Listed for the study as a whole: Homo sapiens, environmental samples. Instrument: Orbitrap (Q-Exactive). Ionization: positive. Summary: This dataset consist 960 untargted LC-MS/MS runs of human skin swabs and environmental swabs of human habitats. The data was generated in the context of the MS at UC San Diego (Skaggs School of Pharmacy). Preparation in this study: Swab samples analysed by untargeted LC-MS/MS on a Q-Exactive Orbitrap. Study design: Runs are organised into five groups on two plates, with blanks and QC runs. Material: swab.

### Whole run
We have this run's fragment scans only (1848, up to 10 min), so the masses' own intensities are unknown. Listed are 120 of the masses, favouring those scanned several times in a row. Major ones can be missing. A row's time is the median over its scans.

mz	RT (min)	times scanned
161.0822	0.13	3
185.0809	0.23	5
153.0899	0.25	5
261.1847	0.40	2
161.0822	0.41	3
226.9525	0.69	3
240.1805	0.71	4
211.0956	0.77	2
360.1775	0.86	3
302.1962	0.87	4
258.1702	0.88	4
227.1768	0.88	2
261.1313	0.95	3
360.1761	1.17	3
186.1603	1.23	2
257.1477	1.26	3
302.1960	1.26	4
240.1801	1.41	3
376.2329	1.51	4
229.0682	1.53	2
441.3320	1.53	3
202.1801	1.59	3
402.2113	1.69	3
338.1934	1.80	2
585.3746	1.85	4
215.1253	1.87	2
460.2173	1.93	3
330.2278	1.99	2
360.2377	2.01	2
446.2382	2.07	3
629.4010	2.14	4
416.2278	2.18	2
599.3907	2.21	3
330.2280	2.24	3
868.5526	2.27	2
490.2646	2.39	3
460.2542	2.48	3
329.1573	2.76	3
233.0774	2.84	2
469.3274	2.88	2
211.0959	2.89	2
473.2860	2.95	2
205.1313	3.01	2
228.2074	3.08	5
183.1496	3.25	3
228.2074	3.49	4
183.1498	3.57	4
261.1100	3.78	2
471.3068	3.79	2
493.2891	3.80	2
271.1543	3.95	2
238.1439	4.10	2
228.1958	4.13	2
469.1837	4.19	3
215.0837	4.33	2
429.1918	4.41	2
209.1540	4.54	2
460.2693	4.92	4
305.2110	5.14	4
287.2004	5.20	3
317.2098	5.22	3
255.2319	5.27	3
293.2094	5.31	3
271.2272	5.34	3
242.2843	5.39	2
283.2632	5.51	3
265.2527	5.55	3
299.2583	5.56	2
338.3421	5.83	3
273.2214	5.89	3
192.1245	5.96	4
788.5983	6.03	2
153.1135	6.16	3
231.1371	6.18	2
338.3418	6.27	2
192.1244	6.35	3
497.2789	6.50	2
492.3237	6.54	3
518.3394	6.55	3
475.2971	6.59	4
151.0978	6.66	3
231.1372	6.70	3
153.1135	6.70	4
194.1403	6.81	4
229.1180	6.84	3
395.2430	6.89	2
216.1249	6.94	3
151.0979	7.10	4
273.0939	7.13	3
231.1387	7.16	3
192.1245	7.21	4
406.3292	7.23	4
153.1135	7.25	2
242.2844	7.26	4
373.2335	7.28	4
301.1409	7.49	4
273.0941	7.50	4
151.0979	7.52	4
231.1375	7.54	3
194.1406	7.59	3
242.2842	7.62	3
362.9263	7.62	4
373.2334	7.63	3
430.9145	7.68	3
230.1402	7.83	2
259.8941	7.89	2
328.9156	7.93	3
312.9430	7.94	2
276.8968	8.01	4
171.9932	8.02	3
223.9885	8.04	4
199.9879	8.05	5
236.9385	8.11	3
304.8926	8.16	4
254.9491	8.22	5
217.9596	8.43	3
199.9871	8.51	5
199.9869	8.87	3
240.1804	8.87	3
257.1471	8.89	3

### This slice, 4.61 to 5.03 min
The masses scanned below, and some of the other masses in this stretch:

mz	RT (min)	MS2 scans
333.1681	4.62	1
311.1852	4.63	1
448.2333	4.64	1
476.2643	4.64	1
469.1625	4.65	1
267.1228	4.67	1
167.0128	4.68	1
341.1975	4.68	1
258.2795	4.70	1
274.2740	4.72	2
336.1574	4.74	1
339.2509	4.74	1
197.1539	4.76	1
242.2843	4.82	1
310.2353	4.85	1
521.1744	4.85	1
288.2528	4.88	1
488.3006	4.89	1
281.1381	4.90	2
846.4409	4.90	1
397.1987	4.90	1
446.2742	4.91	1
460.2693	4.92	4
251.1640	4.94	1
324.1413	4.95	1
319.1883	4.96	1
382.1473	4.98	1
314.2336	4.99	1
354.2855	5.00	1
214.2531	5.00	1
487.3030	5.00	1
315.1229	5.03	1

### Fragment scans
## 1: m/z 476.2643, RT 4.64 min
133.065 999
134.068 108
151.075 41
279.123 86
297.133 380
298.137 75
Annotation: Tentative composition C26H38NO7+.
Fragment ions: 297.133 = C15H21O6+ | 279.123 = C15H19O5+ | 151.075 = C9H11O2+ | 133.065 = C9H9O+

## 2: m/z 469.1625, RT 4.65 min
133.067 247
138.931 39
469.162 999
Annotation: Tentative composition C24H30KO7+. This ion alone may not settle the call.

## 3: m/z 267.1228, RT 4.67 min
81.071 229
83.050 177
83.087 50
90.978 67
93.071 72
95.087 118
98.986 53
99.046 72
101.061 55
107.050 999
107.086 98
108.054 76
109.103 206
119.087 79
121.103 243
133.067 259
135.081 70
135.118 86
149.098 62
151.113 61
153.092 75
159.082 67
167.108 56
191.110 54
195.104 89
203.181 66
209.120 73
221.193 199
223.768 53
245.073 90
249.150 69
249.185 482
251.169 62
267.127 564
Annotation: Low-mass fragments fit 135.118 C10H15+, 135.081 C9H11O+, 107.086 C8H11+, 107.050 C7H7O+. No confident formula. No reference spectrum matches.

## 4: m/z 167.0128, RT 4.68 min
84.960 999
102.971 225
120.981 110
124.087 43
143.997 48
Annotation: Likely inorganic or metal-containing ion.

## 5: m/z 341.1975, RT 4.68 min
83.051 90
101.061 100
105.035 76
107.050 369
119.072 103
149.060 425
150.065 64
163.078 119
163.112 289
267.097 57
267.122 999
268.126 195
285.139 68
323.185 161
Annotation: Candidate ion formulas, none certain: C18H29O6+ 0.62. If right, neutral C18H28O6, [M+H]+. Assuming C18H29O6+: assigned ions: 323.185 C18H27O5+, 267.122 C14H19O5+, 163.112 C11H15O+, 149.060 C9H9O2+, 107.050 C7H7O+. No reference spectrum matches.

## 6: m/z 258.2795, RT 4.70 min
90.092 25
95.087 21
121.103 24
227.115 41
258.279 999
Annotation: Tentative composition C16H36NO+.

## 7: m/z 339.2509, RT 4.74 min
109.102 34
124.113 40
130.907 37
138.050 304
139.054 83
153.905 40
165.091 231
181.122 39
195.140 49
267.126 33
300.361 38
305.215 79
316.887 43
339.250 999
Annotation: Ion formula C18H36NaO4+; adduct and structure open. This scan alone may not settle the call.

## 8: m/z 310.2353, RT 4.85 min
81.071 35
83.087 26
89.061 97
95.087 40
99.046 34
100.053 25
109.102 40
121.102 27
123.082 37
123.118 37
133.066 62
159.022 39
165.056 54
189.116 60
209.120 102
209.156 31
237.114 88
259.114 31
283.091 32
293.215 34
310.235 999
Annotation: Ion formula C16H33NNaO3+; adduct and structure open. This ion alone may not settle the call.

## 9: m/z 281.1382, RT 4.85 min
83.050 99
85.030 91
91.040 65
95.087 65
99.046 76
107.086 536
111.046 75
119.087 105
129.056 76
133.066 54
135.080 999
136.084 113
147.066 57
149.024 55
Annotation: C15H21O5+; most likely C15H20O5 as [M+H]+. No structure assigned. This scan alone may not settle the call.
Fragment ions: 149.024 = C8H5O3+ | 147.066 = C6H11O4+ | 135.080 = C9H11O+ | 133.066 = C9H9O+ | 107.086 = C8H11+ | 91.040 = C3H7O3+

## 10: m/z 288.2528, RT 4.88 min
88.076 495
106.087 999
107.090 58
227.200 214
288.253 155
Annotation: Lauryl diethanolamide, CCCCCCCCCCCC(=O)N(CCO)CCO or a close isomer (C16H33NO3, [M+H]+). Likely class: Fatty Acyls.
Fragment ions: 288.253 = C16H34NO3+ precursor | 227.200 = C14H27O2+ (C2H7NO lost) | 106.087 = C4H12NO2+ | 88.076 = C4H10NO+
Structure candidates for C16H33NO3 [M+H]+, most likely first: Lauryl diethanolamide, CCCCCCCCCCCC(=O)N(CCO)CCO, p=0.16 | none of these, p=0.84

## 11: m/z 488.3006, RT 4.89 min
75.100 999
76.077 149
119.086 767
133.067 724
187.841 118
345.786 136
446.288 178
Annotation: Tentative composition C28H42NO6+.

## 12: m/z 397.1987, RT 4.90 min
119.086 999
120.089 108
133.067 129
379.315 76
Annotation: Tentative composition C19H34KO6+. This ion alone may not settle the call.
Fragment ions: 119.086 = C9H11+

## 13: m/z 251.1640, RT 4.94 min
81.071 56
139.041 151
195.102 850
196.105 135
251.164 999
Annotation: Ion formula C15H23O3+; adduct and structure open. This scan alone may not settle the call.
Fragment ions: 251.164 = C15H23O3+ precursor | 195.102 = C11H15O3+ (C4H8 lost)

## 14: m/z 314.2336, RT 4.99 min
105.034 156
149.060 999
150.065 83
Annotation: Tentative composition C17H32NO4+. This scan alone may not settle the call.
Fragment ions: 149.060 = C9H9O2+ | 105.034 = C7H5O+

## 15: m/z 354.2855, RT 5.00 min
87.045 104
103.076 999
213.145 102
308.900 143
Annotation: C17H40NO6+; most likely C17H36O6 as [M+NH4]+. No structure assigned. Likely class: Organooxygen compounds. This scan alone may not settle the call.
Fragment ions: 103.076 = C5H11O2+
Structure candidates for C17H36O6 [M+NH4]+, most likely first: CCCCCCOCCOCCOCCOCCOCCOC, p=0.11 | none of these, p=0.89

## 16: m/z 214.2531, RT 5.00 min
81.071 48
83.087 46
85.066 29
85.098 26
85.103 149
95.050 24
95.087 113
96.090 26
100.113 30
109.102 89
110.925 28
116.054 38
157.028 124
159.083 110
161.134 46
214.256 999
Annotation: Low-mass fragments fit 100.113 C6H14N+. No confident formula. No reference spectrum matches.

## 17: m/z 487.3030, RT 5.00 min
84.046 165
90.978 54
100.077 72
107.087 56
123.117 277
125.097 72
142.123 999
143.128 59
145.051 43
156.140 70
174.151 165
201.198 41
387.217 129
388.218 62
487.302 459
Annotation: Low-mass fragments fit 156.140 C9H18NO+, 123.117 C9H15+, 100.077 C5H10NO+. No confident formula. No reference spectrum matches.

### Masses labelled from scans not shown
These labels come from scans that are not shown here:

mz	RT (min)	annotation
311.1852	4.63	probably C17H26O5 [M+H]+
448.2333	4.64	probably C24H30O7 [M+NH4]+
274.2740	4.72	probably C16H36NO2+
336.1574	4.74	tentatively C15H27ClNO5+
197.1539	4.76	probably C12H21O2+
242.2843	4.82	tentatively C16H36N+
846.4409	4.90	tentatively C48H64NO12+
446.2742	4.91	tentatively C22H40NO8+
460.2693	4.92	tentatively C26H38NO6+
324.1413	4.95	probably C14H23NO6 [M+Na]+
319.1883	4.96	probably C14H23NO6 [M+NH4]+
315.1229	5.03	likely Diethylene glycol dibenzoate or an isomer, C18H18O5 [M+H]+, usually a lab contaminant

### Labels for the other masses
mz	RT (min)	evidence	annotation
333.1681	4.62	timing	probably [M+Na]+ of the molecule that gives 311.1852 (C17H26O5)
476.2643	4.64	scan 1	tentatively C26H38NO7+
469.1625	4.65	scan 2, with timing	probably [M+K]+ of the molecule that gives 448.2333 (C24H30O7)
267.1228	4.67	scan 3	no label
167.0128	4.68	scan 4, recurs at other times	probably an inorganic or metal-containing ion (perhaps background, or a peak's tail)
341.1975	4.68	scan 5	no label
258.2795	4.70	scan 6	tentatively C16H36NO+
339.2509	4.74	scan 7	probably C18H36NaO4+
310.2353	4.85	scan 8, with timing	probably [M+Na]+ of the molecule that gives 288.2528 (Lauryl diethanolamide or an isomer), usually a lab contaminant
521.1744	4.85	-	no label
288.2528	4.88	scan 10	Lauryl diethanolamide or an isomer, C16H33NO3 [M+H]+, usually a lab contaminant
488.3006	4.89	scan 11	tentatively C28H42NO6+
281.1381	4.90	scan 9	probably C15H20O5 [M+H]+
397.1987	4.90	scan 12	tentatively C19H34KO6+
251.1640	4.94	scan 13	probably C15H23O3+
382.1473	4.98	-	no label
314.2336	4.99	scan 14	tentatively C17H32NO4+
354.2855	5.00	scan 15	probably C17H36O6 [M+NH4]+
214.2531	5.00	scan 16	no label
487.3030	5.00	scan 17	no label

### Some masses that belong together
- At 4.63 min, 2 masses probably come from one molecule, C17H26O5: 311.1852 [M+H]+ and 333.1681 [M+Na]+.
- At 4.64 min, 2 masses probably come from one molecule, C24H30O7: 448.2333 [M+NH4]+ and 469.1625 [M+K]+.
- At 4.88 min, 2 masses probably come from one molecule, Lauryl diethanolamide or an isomer (C16H33NO3), usually a lab contaminant: 288.2528 [M+H]+ and 310.2353 [M+Na]+.